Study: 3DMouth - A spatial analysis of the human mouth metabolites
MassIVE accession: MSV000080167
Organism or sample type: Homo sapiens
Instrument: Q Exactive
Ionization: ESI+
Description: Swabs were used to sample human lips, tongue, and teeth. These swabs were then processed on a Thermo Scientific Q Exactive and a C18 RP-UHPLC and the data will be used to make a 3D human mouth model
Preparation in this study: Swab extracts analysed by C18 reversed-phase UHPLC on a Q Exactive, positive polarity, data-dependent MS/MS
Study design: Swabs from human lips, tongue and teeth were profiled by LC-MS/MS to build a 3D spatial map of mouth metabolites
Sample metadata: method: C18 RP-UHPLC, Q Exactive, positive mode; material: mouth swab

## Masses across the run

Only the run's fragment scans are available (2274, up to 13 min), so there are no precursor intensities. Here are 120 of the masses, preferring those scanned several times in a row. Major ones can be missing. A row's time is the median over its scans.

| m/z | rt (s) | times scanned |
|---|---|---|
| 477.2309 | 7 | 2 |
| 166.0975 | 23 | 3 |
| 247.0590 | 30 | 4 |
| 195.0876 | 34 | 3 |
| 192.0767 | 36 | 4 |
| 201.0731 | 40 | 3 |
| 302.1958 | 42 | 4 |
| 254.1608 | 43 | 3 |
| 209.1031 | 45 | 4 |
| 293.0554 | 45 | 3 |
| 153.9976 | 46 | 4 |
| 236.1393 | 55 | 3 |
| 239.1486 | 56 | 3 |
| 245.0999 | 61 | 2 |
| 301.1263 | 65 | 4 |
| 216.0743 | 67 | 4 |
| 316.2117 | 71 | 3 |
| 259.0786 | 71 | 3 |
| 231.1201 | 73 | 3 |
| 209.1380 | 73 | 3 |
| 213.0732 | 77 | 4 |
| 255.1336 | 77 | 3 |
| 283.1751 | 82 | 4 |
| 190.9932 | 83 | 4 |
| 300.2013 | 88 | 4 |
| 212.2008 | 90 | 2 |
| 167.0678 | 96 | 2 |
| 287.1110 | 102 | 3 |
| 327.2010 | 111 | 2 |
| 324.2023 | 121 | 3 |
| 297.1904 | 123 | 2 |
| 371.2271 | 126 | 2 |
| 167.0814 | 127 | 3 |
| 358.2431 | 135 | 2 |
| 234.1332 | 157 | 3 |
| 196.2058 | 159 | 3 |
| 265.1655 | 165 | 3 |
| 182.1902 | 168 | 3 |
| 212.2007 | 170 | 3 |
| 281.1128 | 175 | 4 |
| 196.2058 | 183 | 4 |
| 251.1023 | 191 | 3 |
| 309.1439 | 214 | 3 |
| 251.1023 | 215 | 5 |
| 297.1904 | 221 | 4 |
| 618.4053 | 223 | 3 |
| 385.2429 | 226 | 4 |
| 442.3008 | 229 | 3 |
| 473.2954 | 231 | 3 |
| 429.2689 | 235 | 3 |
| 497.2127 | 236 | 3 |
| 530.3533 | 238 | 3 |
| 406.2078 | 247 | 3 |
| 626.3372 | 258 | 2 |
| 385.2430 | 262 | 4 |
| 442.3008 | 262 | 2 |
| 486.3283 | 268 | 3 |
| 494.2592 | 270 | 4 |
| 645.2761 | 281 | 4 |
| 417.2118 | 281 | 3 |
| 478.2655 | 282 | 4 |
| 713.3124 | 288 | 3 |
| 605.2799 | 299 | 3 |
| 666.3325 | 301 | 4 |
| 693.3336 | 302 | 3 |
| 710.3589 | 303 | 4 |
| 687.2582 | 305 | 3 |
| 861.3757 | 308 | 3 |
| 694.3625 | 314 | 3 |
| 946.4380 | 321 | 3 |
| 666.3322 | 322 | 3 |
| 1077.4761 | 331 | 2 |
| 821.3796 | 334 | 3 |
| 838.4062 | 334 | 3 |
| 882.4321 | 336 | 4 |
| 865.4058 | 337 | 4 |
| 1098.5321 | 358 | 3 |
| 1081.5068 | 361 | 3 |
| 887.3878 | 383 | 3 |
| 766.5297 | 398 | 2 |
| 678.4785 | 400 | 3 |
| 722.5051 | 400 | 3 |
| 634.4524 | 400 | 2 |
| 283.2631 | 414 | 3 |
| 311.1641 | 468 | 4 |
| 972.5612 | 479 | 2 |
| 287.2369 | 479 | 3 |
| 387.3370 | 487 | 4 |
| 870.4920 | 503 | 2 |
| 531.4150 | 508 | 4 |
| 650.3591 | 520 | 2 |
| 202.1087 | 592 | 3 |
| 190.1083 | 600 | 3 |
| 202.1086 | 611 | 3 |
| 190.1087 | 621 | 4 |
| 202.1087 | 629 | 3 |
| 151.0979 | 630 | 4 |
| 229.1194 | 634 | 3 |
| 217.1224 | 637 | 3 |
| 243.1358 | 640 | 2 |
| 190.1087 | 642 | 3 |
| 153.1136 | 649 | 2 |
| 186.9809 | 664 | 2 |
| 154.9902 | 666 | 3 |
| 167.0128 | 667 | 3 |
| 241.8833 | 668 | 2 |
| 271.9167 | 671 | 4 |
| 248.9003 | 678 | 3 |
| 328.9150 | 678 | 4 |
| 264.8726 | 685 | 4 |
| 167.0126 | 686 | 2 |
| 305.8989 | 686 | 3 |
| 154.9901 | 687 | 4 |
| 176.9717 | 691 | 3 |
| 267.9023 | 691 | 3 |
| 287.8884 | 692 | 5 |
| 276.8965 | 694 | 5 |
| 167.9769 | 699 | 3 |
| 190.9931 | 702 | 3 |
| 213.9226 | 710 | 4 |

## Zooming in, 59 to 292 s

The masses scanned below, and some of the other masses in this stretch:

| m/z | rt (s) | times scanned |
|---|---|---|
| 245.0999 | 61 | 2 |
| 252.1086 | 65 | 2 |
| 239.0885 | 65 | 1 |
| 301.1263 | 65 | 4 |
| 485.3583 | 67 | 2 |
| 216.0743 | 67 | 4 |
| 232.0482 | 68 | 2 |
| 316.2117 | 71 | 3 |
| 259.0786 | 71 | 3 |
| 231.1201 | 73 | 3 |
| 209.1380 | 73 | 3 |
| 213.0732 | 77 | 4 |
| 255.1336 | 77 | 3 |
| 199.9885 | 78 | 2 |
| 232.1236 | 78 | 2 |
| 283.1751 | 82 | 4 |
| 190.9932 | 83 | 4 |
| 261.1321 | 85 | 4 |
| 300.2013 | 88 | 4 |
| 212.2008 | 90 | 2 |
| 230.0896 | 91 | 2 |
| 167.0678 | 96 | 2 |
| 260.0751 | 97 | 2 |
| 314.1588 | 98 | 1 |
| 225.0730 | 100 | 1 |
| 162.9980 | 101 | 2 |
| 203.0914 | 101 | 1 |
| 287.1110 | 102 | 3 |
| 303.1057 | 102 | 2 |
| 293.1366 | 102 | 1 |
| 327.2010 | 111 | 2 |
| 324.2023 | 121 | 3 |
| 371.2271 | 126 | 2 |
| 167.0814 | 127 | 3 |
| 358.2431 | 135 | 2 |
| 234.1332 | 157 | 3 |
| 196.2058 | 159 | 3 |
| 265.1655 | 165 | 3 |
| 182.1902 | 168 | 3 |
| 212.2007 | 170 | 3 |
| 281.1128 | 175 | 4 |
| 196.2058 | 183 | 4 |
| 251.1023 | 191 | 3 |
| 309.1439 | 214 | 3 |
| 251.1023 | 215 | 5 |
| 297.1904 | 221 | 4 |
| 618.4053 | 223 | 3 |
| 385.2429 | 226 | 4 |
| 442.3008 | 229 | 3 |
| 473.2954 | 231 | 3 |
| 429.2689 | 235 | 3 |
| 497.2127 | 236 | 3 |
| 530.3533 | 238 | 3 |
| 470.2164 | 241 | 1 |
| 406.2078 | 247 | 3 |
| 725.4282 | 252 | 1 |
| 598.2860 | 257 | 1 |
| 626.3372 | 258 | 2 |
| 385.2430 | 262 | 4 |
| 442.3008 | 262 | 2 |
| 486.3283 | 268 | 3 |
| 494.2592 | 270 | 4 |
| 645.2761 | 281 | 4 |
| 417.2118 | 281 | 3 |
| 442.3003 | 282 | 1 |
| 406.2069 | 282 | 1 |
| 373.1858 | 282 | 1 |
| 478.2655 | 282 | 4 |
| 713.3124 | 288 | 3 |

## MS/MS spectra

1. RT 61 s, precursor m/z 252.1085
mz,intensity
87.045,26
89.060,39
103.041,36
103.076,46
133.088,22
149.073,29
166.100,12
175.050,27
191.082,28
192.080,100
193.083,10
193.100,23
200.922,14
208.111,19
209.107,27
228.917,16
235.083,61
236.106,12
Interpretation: Best ion formula, uncertain: C10H14N5O3+. This scan alone may not settle the call.

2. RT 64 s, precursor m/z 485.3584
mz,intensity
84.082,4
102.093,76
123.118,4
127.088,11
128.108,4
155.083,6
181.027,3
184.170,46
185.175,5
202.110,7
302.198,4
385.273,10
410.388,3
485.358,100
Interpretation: Composition C26H49N2O6+; not identified further. This scan alone may not settle the call.

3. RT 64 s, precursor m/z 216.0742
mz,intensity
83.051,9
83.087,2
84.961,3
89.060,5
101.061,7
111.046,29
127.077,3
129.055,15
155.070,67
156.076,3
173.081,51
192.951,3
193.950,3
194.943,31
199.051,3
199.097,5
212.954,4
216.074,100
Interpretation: Composition C9H11N3NaO2+; not identified further. This ion alone may not settle the call.

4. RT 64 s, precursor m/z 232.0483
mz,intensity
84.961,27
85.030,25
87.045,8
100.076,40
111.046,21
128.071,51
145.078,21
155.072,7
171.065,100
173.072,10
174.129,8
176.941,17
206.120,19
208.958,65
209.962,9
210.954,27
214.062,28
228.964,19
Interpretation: By mass alone: 100.076 C5H10NO+, 87.045 C4H7O2+.

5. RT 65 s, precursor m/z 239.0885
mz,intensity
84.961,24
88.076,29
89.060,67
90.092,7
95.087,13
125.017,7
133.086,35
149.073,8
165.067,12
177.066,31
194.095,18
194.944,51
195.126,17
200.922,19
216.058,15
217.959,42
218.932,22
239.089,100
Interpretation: Composition C10H16NaO5+; not identified further. This ion alone may not settle the call. Much of the strong signal is not assigned to this ion.

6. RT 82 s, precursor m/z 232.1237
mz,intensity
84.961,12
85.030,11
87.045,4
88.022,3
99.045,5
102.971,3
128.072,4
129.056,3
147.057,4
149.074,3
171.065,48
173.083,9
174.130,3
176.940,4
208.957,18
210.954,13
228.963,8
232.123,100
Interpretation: Best ion formula, uncertain: C9H20NaO5+. The selected precursor is its M+1 isotope peak.

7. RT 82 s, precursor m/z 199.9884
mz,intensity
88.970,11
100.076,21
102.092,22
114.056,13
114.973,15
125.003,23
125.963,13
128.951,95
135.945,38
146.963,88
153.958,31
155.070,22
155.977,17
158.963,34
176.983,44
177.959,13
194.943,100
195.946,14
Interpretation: Likely inorganic or metal-containing ion.

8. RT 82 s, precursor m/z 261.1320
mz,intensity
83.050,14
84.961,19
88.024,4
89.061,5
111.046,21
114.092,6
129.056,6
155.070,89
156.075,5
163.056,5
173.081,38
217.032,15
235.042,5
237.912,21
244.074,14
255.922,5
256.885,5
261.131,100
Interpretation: Best ion formula, uncertain: C10H22NaO6+. This ion alone may not settle the call.
Assigned peaks:
m/z 261.131 C10H22NaO6+ precursor
m/z 173.081 C8H13O4+
m/z 129.056 C6H9O3+
m/z 89.061 C4H9O2+
m/z 83.050 C5H7O+

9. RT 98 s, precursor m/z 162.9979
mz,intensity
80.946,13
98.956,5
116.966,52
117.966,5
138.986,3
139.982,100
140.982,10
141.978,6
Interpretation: Likely inorganic or metal-containing ion.

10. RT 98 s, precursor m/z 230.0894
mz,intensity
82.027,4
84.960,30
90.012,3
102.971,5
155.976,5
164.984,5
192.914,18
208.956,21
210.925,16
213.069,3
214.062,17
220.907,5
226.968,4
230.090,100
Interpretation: Composition C10H13N3NaO2+; not identified further. This ion alone may not settle the call.

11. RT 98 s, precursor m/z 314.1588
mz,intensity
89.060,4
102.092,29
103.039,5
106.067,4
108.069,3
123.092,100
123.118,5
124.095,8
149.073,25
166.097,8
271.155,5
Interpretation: Best ion formula, uncertain: C15H24NO6+. This spectrum alone may not be enough to confirm it. Much of the strong signal is not assigned to this ion.

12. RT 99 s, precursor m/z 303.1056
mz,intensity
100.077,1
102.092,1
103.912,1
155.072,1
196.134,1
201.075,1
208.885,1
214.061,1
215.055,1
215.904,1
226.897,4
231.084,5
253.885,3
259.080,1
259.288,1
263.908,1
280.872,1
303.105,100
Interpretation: Best ion formula, uncertain: C11H20NaO8+. This scan alone may not settle the call.

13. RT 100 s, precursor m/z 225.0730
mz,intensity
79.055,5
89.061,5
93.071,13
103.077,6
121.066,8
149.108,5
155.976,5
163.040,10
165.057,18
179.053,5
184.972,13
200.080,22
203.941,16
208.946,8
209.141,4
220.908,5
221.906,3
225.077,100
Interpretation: By mass alone: 103.077 C5H11O2+, 89.061 C4H9O2+, 79.055 C6H7+. Often a marker: 89.061 (polyethylene glycol unit); isomers are possible.

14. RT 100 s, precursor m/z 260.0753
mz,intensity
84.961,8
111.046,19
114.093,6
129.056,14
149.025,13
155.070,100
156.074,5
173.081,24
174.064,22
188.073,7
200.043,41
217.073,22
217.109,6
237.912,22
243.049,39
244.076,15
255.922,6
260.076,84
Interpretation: C9H11N5NaO3+; most likely C9H11N5O3 as [M+Na]+. No structure assigned. This scan alone may not settle the call.
Assigned peaks:
m/z 260.076 C9H11N5NaO3+ precursor
m/z 243.049 C9H8N4NaO3+ loss of NH3
m/z 200.043 C8H7N3NaO2+ loss of CH4N2O
m/z 174.064 C7H9N3NaO+ loss of C2H2N2O2
m/z 173.081 C7H10N4Na+ loss of C2HNO3
m/z 129.056 C7H8NNa+•

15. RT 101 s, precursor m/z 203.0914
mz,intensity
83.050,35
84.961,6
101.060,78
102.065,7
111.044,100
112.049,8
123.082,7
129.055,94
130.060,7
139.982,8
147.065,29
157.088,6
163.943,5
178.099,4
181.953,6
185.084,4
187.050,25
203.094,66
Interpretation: Formula candidates: C9H15O5+ 0.94. If right, neutral C9H14O5, [M+H]+. Assuming C9H15O5+: fragment formulas: 147.065 C6H11O4+, 129.055 C6H9O3+, 111.044 C6H7O2+, 101.060 C5H9O2+, 83.050 C5H7O+.

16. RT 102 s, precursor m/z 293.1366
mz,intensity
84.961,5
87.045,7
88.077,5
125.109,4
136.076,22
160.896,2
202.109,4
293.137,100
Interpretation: C15H18N4NaO+; most likely C15H18N4O as [M+Na]+. No structure assigned. This ion alone may not settle the call.
Assigned peaks:
m/z 293.137 C15H18N4NaO+ precursor
m/z 202.109 C10H15N2NaO+•
m/z 136.076 C8H10NO+
m/z 88.077 C4H10NO+

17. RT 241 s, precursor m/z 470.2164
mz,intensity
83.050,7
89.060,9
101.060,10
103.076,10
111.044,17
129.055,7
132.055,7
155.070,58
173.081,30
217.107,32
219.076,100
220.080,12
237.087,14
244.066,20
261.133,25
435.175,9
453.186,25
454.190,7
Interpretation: By mass alone: 89.060 C4H9O2+, 83.050 C5H7O+.

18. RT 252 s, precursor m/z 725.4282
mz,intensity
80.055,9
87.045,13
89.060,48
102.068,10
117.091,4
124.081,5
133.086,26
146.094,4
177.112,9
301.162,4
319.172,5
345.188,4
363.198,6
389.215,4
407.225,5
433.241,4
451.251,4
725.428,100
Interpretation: C33H66NaO15+; most likely C33H66O15 as [M+Na]+. No structure assigned. This ion alone may not settle the call.
Assigned peaks:
m/z 725.428 C33H66NaO15+ precursor
m/z 451.251 C19H40NaO10+
m/z 433.241 C19H38NaO9+
m/z 407.225 C17H36NaO9+
m/z 389.215 C17H34NaO8+
m/z 319.172 C13H28NaO7+
m/z 301.162 C13H26NaO6+
m/z 177.112 C8H17O4+
m/z 117.091 C6H13O2+
m/z 89.060 C4H9O2+
m/z 87.045 C4H7O2+

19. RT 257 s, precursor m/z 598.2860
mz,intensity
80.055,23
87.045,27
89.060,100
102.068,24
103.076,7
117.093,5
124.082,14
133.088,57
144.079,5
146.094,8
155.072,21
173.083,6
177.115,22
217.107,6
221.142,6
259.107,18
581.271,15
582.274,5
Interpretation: By mass alone: 103.076 C5H11O2+, 89.060 C4H9O2+, 87.045 C4H7O2+. Often a marker: 89.060 (polyethylene glycol unit); isomers are possible.

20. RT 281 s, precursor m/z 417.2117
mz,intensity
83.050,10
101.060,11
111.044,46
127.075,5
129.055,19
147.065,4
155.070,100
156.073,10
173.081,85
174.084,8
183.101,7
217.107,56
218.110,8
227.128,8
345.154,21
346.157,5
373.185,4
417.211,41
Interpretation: C20H33O9+; most likely C20H32O9 as [M+H]+. No structure assigned.
Assigned peaks:
m/z 417.211 C20H33O9+ precursor
m/z 373.185 C18H29O8+ loss of C2H4O
m/z 345.154 C16H25O8+ loss of C4H8O
m/z 227.128 C12H19O4+
m/z 217.107 C10H17O5+
m/z 183.101 C10H15O3+
m/z 173.081 C8H13O4+
m/z 129.055 C6H9O3+
m/z 127.075 C7H11O2+
m/z 111.044 C6H7O2+
m/z 101.060 C5H9O2+
m/z 83.050 C5H7O+
Structure candidates for C20H32O9 [M+H]+, most likely first:
O=C1CCCCC(=O)OCCOCCOC(=O)CCCCC(=O)OCCCCO1 (in silico), p=12%
CC1CCOC(=O)CCCCC(=O)OCCOCCOC(=O)CCCCC(=O)O1 (in silico), p=3%
something else, p=85%

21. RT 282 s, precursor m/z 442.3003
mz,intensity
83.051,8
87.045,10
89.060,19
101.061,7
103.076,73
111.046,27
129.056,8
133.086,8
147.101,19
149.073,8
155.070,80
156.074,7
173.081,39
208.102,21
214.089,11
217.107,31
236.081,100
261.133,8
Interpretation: Best ion formula, uncertain: C20H44NO9+. This scan alone may not settle the call.
Assigned peaks:
m/z 217.107 C10H17O5+
m/z 173.081 C8H13O4+
m/z 147.101 C7H15O3+
m/z 103.076 C5H11O2+
m/z 89.060 C4H9O2+
m/z 87.045 C4H7O2+

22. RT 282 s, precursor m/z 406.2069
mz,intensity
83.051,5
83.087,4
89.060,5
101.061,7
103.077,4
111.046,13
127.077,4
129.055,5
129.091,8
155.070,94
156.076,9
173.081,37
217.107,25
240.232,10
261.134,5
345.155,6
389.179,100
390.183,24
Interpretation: [M+NH4]+ of C18H28O9; a weak lead is 1,4,7,14,17-pentaoxacyclotricosane-8,13,18,23-tetrone, O=C1CCCCC(=O)OCCOC(=O)CCCCC(=O)OCCOCCO1 or something close to it.
Assigned peaks:
m/z 389.179 C18H29O9+ loss of NH3
m/z 345.155 C16H25O8+ loss of C2H7NO
m/z 261.134 C12H21O6+
m/z 240.232 C15H30NO+
m/z 217.107 C10H17O5+
m/z 173.081 C8H13O4+
m/z 129.091 C7H13O2+
m/z 129.055 C6H9O3+
m/z 89.060 C4H9O2+
Structure candidates for C18H28O9 [M+NH4]+, most likely first:
1,4,7,14,17-pentaoxacyclotricosane-8,13,18,23-tetrone, O=C1CCCCC(=O)OCCOC(=O)CCCCC(=O)OCCOCCO1, p=36%
something else, p=64%

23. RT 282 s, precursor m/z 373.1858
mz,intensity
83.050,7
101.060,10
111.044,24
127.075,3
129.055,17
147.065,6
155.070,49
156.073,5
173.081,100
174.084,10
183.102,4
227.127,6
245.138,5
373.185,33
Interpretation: C18H29O8+; most likely C18H28O8 as [M+H]+. No structure assigned.
Assigned peaks:
m/z 373.185 C18H29O8+ precursor
m/z 245.138 C12H21O5+
m/z 227.127 C12H19O4+
m/z 183.102 C10H15O3+
m/z 173.081 C8H13O4+
m/z 147.065 C6H11O4+
m/z 129.055 C6H9O3+
m/z 111.044 C6H7O2+
m/z 101.060 C5H9O2+
m/z 83.050 C5H7O+
Structure candidates for C18H28O8 [M+H]+, most likely first:
O=C1CCCCC(=O)OCCOC(=O)CCCCC(=O)OCCCCO1 (in silico), p=12%
O=C1CCCCC(=O)OCCCCOC(=O)CCC(=O)OCCCCO1 (in silico), p=3%
something else, p=85%

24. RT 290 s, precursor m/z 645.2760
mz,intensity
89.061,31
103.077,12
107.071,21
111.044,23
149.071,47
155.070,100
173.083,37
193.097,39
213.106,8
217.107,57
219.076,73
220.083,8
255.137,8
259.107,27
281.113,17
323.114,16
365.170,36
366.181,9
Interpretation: By mass alone: 107.071 C4H11O3+.

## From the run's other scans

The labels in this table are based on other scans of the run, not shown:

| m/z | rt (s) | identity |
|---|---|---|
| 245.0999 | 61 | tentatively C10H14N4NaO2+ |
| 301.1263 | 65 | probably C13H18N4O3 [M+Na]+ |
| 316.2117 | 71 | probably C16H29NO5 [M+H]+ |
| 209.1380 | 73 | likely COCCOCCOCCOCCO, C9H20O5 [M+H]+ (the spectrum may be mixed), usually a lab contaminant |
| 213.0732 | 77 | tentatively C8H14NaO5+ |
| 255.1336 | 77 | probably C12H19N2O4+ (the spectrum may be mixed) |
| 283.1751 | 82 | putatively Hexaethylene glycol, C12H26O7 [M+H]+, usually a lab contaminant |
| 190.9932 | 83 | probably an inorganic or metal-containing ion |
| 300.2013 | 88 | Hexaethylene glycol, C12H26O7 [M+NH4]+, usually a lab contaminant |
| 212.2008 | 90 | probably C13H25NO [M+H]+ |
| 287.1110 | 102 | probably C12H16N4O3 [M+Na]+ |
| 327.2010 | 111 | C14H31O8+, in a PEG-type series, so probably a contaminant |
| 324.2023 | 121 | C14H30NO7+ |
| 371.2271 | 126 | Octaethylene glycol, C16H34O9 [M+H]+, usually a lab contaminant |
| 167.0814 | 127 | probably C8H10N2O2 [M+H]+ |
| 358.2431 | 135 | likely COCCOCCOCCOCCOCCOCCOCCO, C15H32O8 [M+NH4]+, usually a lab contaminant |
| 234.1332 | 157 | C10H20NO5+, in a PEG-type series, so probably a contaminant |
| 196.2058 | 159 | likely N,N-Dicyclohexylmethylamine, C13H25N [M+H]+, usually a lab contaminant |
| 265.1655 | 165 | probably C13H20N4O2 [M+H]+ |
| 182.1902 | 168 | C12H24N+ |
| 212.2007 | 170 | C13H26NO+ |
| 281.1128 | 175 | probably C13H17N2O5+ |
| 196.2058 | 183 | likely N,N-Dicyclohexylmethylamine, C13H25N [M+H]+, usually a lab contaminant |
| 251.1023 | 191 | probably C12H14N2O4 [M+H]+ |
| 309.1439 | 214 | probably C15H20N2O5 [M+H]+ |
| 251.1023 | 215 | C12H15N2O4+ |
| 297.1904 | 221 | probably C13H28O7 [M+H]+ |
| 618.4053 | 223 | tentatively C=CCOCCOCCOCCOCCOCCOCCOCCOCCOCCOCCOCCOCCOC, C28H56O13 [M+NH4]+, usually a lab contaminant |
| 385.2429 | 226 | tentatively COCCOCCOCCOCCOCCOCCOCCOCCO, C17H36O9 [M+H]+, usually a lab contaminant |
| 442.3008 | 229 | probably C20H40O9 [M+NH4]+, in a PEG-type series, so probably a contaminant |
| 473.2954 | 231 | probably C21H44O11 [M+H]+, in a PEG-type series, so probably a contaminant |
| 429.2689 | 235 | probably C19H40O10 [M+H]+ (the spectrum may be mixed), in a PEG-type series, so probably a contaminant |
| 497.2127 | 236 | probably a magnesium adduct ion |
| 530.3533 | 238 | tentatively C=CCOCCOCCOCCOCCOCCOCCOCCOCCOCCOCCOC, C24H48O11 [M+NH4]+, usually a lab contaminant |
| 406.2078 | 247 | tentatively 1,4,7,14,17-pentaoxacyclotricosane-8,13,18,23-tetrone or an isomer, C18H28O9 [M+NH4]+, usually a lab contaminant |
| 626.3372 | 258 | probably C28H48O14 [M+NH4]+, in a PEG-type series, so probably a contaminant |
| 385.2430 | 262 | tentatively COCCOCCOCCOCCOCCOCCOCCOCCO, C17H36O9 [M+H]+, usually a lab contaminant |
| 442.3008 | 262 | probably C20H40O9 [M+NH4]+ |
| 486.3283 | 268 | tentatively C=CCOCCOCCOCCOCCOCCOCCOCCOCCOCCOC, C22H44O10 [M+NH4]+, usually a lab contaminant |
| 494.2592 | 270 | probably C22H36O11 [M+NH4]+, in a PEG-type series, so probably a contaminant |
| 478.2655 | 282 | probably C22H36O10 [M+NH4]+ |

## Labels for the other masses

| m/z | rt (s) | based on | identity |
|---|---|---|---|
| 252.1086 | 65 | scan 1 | tentatively C10H14N5O3+ |
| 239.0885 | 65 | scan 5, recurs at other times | probably C10H16NaO5+ (the spectrum may be mixed) (perhaps background, or a peak's tail) |
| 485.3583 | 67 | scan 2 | probably C26H49N2O6+ |
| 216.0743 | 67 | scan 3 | probably C9H11N3NaO2+ |
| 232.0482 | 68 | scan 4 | unknown |
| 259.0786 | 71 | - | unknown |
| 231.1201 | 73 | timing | probably [M+Na]+ of the molecule that gives 209.1380 (likely COCCOCCOCCOCCO), usually a lab contaminant |
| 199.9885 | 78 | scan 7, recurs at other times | probably an inorganic or metal-containing ion (perhaps background, or a peak's tail) |
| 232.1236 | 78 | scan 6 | perhaps an isotope peak of C9H20NaO5+ |
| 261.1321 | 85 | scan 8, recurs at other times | tentatively C10H22NaO6+ (perhaps background, or a peak's tail) |
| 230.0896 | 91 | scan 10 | probably C10H13N3NaO2+ |
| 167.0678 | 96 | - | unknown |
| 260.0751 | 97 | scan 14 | probably C9H11N5O3 [M+Na]+ |
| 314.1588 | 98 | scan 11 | tentatively C15H24NO6+ (the spectrum may be mixed) |
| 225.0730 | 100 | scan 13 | unknown |
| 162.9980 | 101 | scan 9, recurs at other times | probably an inorganic or metal-containing ion (perhaps background, or a peak's tail) |
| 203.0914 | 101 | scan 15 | unknown |
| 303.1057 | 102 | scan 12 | tentatively C11H20NaO8+ |
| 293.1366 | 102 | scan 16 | probably C15H18N4O [M+Na]+ |
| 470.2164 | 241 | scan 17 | unknown |
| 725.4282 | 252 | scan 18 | probably C33H66O15 [M+Na]+ |
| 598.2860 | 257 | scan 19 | unknown |
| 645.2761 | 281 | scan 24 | unknown |
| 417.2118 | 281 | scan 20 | probably C20H32O9 [M+H]+ |
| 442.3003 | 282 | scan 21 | tentatively C20H44NO9+ |
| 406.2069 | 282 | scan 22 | tentatively 1,4,7,14,17-pentaoxacyclotricosane-8,13,18,23-tetrone or an isomer, C18H28O9 [M+NH4]+, usually a lab contaminant |
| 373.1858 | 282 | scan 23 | probably C18H28O8 [M+H]+ |
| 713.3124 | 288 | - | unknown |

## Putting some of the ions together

- At 73 s, 2 masses probably come from one molecule, likely COCCOCCOCCOCCO (C9H20O5), usually a lab contaminant: 209.1380 [M+H]+ and 231.1201 [M+Na]+.